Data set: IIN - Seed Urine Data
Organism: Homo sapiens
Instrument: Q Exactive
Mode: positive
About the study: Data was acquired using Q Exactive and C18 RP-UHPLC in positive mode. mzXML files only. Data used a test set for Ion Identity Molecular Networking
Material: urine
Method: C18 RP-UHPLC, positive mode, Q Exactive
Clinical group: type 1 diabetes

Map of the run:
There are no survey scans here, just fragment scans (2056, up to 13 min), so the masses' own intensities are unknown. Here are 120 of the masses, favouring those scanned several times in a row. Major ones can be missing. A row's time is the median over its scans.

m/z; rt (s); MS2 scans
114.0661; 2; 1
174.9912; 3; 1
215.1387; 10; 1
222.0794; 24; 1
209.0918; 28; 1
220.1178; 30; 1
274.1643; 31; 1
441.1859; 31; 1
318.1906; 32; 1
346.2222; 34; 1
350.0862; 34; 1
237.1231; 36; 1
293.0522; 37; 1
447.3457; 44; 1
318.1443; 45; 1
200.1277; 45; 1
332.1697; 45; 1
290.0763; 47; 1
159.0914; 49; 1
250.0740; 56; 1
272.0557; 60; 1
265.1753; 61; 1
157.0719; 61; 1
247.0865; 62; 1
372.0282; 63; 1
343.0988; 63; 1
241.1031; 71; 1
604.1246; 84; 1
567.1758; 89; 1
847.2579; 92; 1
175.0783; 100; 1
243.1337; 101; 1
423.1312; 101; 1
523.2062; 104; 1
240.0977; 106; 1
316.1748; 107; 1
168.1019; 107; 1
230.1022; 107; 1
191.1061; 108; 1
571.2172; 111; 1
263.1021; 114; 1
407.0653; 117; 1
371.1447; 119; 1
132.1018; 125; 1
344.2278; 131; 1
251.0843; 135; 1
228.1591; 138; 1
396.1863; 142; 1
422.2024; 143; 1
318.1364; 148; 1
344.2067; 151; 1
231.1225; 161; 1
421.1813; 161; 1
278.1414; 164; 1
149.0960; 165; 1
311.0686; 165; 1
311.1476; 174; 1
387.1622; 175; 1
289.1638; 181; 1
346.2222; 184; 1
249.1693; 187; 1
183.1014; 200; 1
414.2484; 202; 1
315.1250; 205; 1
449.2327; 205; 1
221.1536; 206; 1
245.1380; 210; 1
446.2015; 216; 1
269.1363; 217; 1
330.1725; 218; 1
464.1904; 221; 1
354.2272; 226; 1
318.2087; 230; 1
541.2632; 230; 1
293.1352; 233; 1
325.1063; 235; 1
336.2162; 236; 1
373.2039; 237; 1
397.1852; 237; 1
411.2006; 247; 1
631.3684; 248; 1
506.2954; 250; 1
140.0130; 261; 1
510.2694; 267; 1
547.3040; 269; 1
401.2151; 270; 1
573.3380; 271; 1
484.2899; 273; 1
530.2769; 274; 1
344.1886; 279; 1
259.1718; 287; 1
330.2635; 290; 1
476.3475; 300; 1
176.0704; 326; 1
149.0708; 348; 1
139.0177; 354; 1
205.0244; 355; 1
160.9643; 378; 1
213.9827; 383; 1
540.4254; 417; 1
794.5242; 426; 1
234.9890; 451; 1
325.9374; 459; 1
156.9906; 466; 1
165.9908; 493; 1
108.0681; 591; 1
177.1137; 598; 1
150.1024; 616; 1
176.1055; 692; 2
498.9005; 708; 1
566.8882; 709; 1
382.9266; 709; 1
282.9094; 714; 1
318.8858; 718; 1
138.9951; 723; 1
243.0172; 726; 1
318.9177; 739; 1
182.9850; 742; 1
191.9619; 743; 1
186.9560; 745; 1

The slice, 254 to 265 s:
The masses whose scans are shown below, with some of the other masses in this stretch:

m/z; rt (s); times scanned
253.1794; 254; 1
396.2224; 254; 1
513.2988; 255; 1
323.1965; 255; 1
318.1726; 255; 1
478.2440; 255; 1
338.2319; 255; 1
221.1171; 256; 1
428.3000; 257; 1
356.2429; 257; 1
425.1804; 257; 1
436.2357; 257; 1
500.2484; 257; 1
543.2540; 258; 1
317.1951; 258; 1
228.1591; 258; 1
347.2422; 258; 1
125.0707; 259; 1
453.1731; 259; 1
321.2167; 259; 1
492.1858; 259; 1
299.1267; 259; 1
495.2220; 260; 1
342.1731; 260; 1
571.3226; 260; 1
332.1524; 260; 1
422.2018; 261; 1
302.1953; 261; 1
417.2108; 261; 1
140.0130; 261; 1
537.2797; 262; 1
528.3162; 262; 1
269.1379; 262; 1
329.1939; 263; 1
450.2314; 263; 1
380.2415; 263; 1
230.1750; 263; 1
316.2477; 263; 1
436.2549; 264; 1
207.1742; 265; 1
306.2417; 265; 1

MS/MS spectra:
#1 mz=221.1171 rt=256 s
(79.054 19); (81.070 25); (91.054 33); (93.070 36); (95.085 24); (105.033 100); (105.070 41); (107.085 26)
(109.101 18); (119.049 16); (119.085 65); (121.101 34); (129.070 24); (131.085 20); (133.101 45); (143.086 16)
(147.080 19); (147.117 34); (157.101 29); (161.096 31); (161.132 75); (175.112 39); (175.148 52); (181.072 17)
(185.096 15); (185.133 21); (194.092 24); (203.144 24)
Likely formula C13H16O3 ([M+H]+, ion C13H17O3+).
Annotated peaks: 79.054: C6H7+; 81.070: C6H9+; 91.054: C7H7+; 93.070: C7H9+; 95.085: C7H11+; 105.033: C7H5O+; 105.070: C8H9+; 107.085: C8H11+; 109.101: C8H13+; 119.049: C8H7O+; 119.085: C9H11+; 121.101: C9H13+; 129.070: C10H9+ (C3H8O3 lost); 131.085: C10H11+ (C3H6O3 lost); 133.101: C10H13+ (C3H4O3 lost); 143.086: C11H11+ (C2H6O3 lost); 147.080: C10H11O+ (C3H6O2 lost); 147.117: C11H15+ (C2H2O3 lost); 157.101: C12H13+ (CH2O2 + H2O lost); 161.096: C11H13O+ (C2H4O2 lost); 175.112: C12H15O+ (CH2O2 lost); 185.096: C13H13O+ (2 H2O lost)

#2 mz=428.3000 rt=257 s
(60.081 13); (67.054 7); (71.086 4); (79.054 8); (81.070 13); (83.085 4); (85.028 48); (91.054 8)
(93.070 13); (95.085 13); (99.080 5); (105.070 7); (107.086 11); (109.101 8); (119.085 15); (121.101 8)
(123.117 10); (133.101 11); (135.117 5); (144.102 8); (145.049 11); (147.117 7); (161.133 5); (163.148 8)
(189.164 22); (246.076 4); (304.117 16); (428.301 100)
CAR 16:2;O2, C23H41NO6, [M+H]+; acylcarnitine by its class-specific fragments.
Annotated peaks: 60.081: C3H10N+; 67.054: C5H7+; 71.086: C5H11+; 79.054: C6H7+; 81.070: C6H9+; 83.085: C6H11+; 85.028: C4H5O2+; 91.054: C7H7+; 93.070: C7H9+; 95.085: C7H11+; 99.080: C6H11O+; 105.070: C8H9+; 107.086: C8H11+; 109.101: C8H13+; 119.085: C9H11+; 121.101: C9H13+; 123.117: C9H15+; 133.101: C10H13+; 135.117: C10H15+; 144.102: C7H14NO2+; 145.049: C6H9O4+; 147.117: C11H15+; 161.133: C12H17+; 163.148: C12H19+; 189.164: C14H21+; 428.301: precursor

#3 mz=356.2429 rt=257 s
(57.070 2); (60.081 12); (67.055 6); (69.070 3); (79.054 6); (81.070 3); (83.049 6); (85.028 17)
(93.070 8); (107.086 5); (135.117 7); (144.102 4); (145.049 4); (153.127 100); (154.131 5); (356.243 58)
Likely formula C19H33NO5 ([M+H]+, ion C19H34NO5+).
Annotated peaks: 60.081: C3H10N+; 67.055: C5H7+; 79.054: C6H7+; 83.049: C5H7O+; 85.028: C4H5O2+; 93.070: C7H9+; 107.086: C8H11+; 135.117: C10H15+; 145.049: C6H9O4+; 153.127: C10H17O+; 356.243: precursor

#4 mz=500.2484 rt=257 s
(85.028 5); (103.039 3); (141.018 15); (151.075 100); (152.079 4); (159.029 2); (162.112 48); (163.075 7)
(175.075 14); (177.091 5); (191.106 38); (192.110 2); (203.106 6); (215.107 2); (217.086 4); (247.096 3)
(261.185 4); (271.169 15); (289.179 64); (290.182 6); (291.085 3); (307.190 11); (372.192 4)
Ion formula C24H38NO10+; adduct and structure open.
Annotated peaks: 85.028: C4H5O2+; 141.018: C6H5O4+; 151.075: C9H11O2+; 162.112: C7H16NO3+; 163.075: C10H11O2+; 175.075: C11H11O2+; 177.091: C11H13O2+; 191.106: C12H15O2+; 203.106: C13H15O2+; 217.086: C13H13O3+; 271.169: C18H23O2+; 289.179: C18H25O3+; 307.190: C18H27O4+

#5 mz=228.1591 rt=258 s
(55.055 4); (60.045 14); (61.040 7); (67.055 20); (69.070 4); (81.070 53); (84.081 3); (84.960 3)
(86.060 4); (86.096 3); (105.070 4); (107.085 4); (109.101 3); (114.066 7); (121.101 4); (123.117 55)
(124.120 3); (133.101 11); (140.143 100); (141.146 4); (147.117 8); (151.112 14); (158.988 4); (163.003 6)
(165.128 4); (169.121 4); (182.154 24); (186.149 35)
Likely formula C12H21NO3 ([M+H]+, ion C12H22NO3+).
Candidates for C12H21NO3 [M+H]+, with the chance of each: CCCCCC=CCC(NC(C)=O)C(=O)O (in silico): 0.13; none of these: 0.87
Annotated peaks: 60.045: C2H6NO+; 67.055: C5H7+; 81.070: C6H9+; 123.117: C9H15+; 133.101: C10H13+; 140.143: C9H18N+ (C3H4O3 lost); 147.117: C11H15+; 151.112: C10H15O+ (C2H7NO2 lost); 169.121: C10H17O2+ (C2H5NO lost); 182.154: C11H20NO+ (CH2O2 lost); 186.149: C10H20NO2+ (C2H2O lost)

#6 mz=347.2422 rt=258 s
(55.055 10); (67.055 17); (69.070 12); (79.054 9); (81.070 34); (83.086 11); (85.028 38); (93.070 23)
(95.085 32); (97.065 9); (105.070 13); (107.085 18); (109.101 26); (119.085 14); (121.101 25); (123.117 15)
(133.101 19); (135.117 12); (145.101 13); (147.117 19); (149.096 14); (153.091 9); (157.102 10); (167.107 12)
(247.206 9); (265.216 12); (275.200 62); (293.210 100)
Likely formula C18H34O6 ([M+H]+, ion C18H35O6+).
Annotated peaks: 55.055: C4H7+; 67.055: C5H7+; 69.070: C5H9+; 79.054: C6H7+; 81.070: C6H9+; 83.086: C6H11+; 85.028: C4H5O2+; 93.070: C7H9+; 95.085: C7H11+; 97.065: C6H9O+; 105.070: C8H9+; 107.085: C8H11+; 109.101: C8H13+; 119.085: C9H11+; 121.101: C9H13+; 123.117: C9H15+; 133.101: C10H13+; 135.117: C10H15+; 145.101: C11H13+; 147.117: C11H15+; 149.096: C10H13O+; 153.091: C9H13O2+; 167.107: C10H15O2+; 247.206: C17H27O+; 265.216: C17H29O2+; 275.200: C18H27O2+; 293.210: C18H29O3+ (3 H2O lost)

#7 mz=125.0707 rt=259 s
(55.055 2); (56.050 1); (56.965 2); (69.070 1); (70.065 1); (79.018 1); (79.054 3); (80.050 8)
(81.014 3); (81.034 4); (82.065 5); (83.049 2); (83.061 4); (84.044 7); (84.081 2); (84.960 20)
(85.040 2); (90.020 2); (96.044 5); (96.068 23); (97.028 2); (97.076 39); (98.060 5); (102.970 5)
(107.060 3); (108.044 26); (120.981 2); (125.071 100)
Likely formula C6H8N2O ([M+H]+, ion C6H9N2O+).
Annotated peaks: 55.055: C4H7+ (C2H2N2O lost); 80.050: C5H6N+ (CH3NO lost); 81.034: C5H5O+ (CH4N2 lost); 82.065: C5H8N+ (HNCO lost); 83.049: C5H7O+ (CH2N2 lost); 83.061: C4H7N2+ (C2H2O lost); 84.044: C4H6NO+ (C2H3N lost); 85.040: C3H5N2O+ (C3H4 lost); 96.044: C5H6NO+ (CH3N lost); 97.076: C5H9N2+ (CO lost); 98.060: C5H8NO+ (HCN lost); 107.060: C6H7N2+ (H2O lost); 108.044: C6H6NO+ (NH3 lost); 125.071: precursor

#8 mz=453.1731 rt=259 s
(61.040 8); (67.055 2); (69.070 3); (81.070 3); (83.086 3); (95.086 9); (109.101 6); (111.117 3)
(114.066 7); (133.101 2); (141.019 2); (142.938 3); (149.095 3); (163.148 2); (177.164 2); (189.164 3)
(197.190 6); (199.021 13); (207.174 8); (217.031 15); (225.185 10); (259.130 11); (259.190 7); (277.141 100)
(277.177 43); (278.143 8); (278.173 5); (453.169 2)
Likely formula C20H30O10 ([M+Na]+, ion C20H30NaO10+).
Annotated peaks: 95.086: C7H11+; 109.101: C8H13+; 197.190: C13H25O+; 199.021: C6H8NaO6+; 207.174: C14H23O+; 217.031: C6H10NaO7+; 225.185: C14H25O2+; 259.130: C14H20NaO3+; 259.190: C14H27O4+; 277.141: C14H22NaO4+; 277.177: C15H26NaO3+; 453.169: precursor

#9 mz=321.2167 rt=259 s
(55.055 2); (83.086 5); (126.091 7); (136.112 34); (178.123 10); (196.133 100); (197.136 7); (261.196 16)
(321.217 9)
Ion formula probably C18H29N2O3+.
Annotated peaks: 83.086: C6H11+; 126.091: C7H12NO+; 136.112: C9H14N+; 178.123: C11H16NO+; 196.133: C11H18NO2+; 261.196: C16H25N2O+ (C2H4O2 lost); 321.217: precursor

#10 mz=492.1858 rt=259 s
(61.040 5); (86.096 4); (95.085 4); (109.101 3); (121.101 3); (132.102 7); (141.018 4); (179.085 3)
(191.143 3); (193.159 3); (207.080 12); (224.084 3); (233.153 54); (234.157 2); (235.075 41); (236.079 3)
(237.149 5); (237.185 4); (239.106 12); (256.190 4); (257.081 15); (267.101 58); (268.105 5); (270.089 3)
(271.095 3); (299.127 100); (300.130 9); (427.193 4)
Likely formula C24H26O10 ([M+NH4]+, ion C24H30NO10+).
Annotated peaks: 95.085: C7H11+; 207.080: C15H11O+; 233.153: C15H21O2+; 235.075: C16H11O2+; 237.149: C14H21O3+; 237.185: C15H25O2+; 239.106: C16H15O2+; 257.081: C15H13O4+; 267.101: C17H15O3+; 299.127: C18H19O4+

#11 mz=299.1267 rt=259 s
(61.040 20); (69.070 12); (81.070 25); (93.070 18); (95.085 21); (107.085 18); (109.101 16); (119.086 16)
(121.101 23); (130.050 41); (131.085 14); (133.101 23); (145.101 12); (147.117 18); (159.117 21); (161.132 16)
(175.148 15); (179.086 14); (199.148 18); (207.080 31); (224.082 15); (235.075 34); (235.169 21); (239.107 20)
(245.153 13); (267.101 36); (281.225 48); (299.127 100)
Neutral losses: CH4O to 267.101, C2H4O2 to 239.107. Fragments with one fitting formula: 161.132 C12H17+, 159.117 C12H15+, 147.117 C11H15+, 145.101 C11H13+, 133.101 C10H13+, 131.085 C10H11+, 121.101 C9H13+, 119.086 C9H11+, 109.101 C8H13+, 107.085 C8H11+, 95.085 C7H11+, 93.070 C7H9+, 81.070 C6H9+, 69.070 C5H9+.

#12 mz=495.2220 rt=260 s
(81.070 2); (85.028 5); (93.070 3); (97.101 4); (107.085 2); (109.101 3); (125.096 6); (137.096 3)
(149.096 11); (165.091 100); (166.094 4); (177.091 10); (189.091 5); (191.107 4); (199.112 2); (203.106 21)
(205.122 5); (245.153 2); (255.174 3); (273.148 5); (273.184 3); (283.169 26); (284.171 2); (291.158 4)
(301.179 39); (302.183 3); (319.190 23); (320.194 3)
Ion formula C25H35O10+; adduct and structure open.
Annotated peaks: 85.028: C4H5O2+; 97.101: C7H13+; 125.096: C8H13O+; 149.096: C10H13O+; 165.091: C10H13O2+; 177.091: C11H13O2+; 189.091: C12H13O2+; 203.106: C13H15O2+; 205.122: C13H17O2+; 273.148: C17H21O3+; 283.169: C19H23O2+; 291.158: C17H23O4+; 301.179: C19H25O3+; 319.190: C19H27O4+

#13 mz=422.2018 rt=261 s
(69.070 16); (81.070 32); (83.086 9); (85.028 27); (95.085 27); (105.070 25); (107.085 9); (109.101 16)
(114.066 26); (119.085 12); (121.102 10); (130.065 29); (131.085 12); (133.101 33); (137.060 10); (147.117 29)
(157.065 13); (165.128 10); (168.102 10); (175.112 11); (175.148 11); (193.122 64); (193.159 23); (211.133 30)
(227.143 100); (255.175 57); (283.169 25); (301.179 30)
Ion formula probably C18H32NO10+.
Annotated peaks: 69.070: C5H9+; 81.070: C6H9+; 83.086: C6H11+; 85.028: C4H5O2+; 95.085: C7H11+; 105.070: C8H9+; 107.085: C8H11+; 109.101: C8H13+; 119.085: C9H11+; 121.102: C9H13+; 131.085: C10H11+; 133.101: C10H13+; 137.060: C8H9O2+; 147.117: C11H15+; 157.065: C11H9O+; 165.128: C11H17O+; 168.102: C9H14NO2+; 175.112: C12H15O+; 175.148: C13H19+; 193.122: C12H17O2+; 193.159: C13H21O+; 211.133: C12H19O3+; 227.143: C16H19O+

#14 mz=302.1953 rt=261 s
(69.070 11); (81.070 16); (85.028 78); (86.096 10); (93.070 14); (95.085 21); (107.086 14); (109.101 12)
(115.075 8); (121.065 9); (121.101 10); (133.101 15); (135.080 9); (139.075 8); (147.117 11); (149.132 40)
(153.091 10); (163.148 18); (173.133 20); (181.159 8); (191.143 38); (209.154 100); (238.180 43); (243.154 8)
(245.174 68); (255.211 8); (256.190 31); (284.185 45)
[M+H]+ of CAR 8:1;O, C15H27NO5 (rule-based lipid annotation). Only the carbons, unsaturation and extra oxygens of the chain are known.
Annotated peaks: 69.070: C5H9+; 81.070: C6H9+; 85.028: C4H5O2+; 86.096: C5H12N+; 93.070: C7H9+; 95.085: C7H11+; 107.086: C8H11+; 109.101: C8H13+; 115.075: C6H11O2+; 121.065: C8H9O+; 121.101: C9H13+; 133.101: C10H13+; 135.080: C9H11O+; 139.075: C8H11O2+; 147.117: C11H15+; 149.132: C11H17+; 153.091: C9H13O2+; 163.148: C12H19+; 173.133: C13H17+; 181.159: C12H21O+; 191.143: C13H19O+; 209.154: C13H21O2+ (C2H7NO3 lost); 238.180: C14H24NO2+ (CH2O2 + H2O lost); 245.174: C13H25O4+ (C2H3NO lost); 256.190: C14H26NO3+ (CH2O2 lost); 284.185: C15H26NO4+ (H2O lost)

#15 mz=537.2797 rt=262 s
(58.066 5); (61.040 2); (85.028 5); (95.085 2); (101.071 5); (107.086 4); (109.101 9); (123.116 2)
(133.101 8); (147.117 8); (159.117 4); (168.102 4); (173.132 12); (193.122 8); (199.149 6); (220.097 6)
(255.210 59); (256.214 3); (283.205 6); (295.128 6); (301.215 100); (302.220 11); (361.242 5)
Fragments with one fitting formula: 173.132 C13H17+, 147.117 C11H15+, 133.101 C10H13+, 109.101 C8H13+. Candidate ion formulas, none certain: C27H41N2O9+, score 0.49.

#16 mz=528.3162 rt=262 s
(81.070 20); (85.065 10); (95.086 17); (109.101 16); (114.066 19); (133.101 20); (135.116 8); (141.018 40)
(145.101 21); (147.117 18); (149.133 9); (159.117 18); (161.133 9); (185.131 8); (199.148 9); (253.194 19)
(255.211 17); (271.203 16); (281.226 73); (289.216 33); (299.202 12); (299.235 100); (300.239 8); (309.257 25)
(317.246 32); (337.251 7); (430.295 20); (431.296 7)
Ion formula C27H46NO9+; adduct and structure open. Class: Steroids and steroid derivatives.
Annotated peaks: 81.070: C6H9+; 85.065: C5H9O+; 95.086: C7H11+; 109.101: C8H13+; 133.101: C10H13+; 135.116: C10H15+; 141.018: C6H5O4+; 145.101: C11H13+; 147.117: C11H15+; 149.133: C11H17+; 159.117: C12H15+; 161.133: C12H17+; 199.148: C15H19+; 253.194: C19H25+; 255.211: C19H27+; 281.226: C21H29+; 289.216: C19H29O2+; 317.246: C21H33O2+; 337.251: C24H33O+; 430.295: C26H40NO4+

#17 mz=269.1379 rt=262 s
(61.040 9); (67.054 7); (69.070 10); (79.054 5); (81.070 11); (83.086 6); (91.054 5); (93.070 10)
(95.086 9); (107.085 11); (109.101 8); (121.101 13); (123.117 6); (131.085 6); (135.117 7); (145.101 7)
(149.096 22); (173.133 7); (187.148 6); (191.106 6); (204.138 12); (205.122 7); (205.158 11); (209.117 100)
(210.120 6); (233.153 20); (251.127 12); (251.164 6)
Ion formula C14H21O5+; adduct and structure open.
Annotated peaks: 67.054: C5H7+; 69.070: C5H9+; 79.054: C6H7+; 81.070: C6H9+; 83.086: C6H11+; 91.054: C7H7+; 93.070: C7H9+; 95.086: C7H11+; 107.085: C8H11+; 109.101: C8H13+; 121.101: C9H13+; 123.117: C9H15+; 131.085: C10H11+; 135.117: C10H15+; 145.101: C11H13+; 149.096: C10H13O+; 173.133: C13H17+ (CH4O5 lost); 191.106: C12H15O2+ (C2H6O3 lost); 205.122: C13H17O2+ (CH2O2 + H2O lost); 209.117: C12H17O3+ (C2H4O2 lost); 251.127: C14H19O4+ (H2O lost)

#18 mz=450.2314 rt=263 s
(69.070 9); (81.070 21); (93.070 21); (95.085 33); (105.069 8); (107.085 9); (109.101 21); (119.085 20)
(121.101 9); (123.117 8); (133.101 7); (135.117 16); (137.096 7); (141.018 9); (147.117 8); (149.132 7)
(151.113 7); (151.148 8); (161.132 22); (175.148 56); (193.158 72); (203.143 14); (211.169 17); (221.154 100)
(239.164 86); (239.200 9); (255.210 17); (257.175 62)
Fragments with one fitting formula: 161.132 C12H17+, 151.148 C11H19+, 149.132 C11H17+, 147.117 C11H15+, 137.096 C9H13O+, 135.117 C10H15+, 133.101 C10H13+, 123.117 C9H15+, 121.101 C9H13+, 119.085 C9H11+, 109.101 C8H13+, 107.085 C8H11+, 105.069 C8H9+, 95.085 C7H11+, 93.070 C7H9+, 81.070 C6H9+, 69.070 C5H9+. Candidate ion formulas, none certain: C20H36NO10+, score 0.29.

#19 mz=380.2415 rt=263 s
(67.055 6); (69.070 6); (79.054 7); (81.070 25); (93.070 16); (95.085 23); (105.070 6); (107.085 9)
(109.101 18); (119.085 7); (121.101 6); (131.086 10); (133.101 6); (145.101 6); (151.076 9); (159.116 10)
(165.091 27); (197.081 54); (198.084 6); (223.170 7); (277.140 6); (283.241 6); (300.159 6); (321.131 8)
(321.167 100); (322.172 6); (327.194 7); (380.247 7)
Neutral losses: C3H9N to 321.167. Fragments with one fitting formula: 159.116 C12H15+, 151.076 C9H11O2+, 145.101 C11H13+, 133.101 C10H13+, 131.086 C10H11+, 121.101 C9H13+, 119.085 C9H11+, 109.101 C8H13+, 107.085 C8H11+, 105.070 C8H9+, 95.085 C7H11+, 93.070 C7H9+, 81.070 C6H9+, 79.054 C6H7+, 69.070 C5H9+, 67.055 C5H7+.

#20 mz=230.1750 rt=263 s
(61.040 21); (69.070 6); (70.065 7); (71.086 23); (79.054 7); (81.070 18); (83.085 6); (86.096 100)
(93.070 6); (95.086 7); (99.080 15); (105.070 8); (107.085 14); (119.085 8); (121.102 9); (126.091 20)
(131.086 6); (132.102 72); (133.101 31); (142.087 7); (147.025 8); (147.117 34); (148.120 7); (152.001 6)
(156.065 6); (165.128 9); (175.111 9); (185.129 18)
Likely formula C12H23NO3 ([M+H]+, ion C12H24NO3+). Class: Carboxylic acids and derivatives.
Annotated peaks: 69.070: C5H9+; 70.065: C4H8N+; 71.086: C5H11+; 79.054: C6H7+; 81.070: C6H9+; 83.085: C6H11+; 86.096: C5H12N+; 93.070: C7H9+; 95.086: C7H11+; 99.080: C6H11O+; 105.070: C8H9+; 107.085: C8H11+; 119.085: C9H11+; 121.102: C9H13+; 126.091: C7H12NO+; 131.086: C10H11+; 132.102: C6H14NO2+ (C6H10O lost); 133.101: C10H13+; 142.087: C7H12NO2+ (C5H12O lost); 147.117: C11H15+; 165.128: C11H17O+

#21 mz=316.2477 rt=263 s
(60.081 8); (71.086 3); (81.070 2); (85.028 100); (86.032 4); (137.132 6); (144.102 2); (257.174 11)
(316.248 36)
C17H33NO4, seen as [M+H]+: CAR 10:0.
Annotated peaks: 60.081: C3H10N+; 71.086: C5H11+; 81.070: C6H9+; 85.028: C4H5O2+; 144.102: C7H14NO2+; 257.174: C14H25O4+ (C3H9N lost); 316.248: precursor

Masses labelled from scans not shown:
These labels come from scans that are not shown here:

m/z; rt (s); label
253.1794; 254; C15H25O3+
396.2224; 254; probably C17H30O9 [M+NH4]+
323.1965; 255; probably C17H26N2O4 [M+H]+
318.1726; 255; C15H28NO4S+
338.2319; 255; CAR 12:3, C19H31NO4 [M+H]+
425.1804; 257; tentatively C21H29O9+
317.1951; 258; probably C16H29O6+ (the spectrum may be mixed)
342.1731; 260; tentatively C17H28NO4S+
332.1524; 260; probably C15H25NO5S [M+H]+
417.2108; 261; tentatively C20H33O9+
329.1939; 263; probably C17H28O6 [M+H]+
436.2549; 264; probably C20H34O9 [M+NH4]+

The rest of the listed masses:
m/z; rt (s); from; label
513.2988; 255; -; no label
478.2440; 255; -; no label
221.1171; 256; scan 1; probably C13H16O3 [M+H]+
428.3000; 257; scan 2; CAR 16:2;O2, C23H41NO6 [M+H]+
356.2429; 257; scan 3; probably C19H33NO5 [M+H]+
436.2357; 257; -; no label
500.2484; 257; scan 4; C24H38NO10+
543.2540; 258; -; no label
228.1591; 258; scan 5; probably C12H21NO3 [M+H]+
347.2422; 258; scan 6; probably C18H34O6 [M+H]+
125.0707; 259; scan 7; probably C6H8N2O [M+H]+
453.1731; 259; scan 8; probably C20H30O10 [M+Na]+
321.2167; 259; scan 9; tentatively C18H29N2O3+
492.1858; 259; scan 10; probably C24H26O10 [M+NH4]+
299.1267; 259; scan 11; no label
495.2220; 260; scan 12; C25H35O10+
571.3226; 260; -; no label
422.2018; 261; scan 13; tentatively C18H32NO10+
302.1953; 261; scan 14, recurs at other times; CAR 8:1;O, C15H27NO5 [M+H]+ (perhaps background, or a peak's tail)
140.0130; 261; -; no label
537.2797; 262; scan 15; no label
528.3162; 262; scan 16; C27H46NO9+
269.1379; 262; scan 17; C14H21O5+
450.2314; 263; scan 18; no label
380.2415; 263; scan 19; no label
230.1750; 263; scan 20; probably C12H23NO3 [M+H]+
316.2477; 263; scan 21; putatively CAR 10:0, C17H33NO4 [M+H]+
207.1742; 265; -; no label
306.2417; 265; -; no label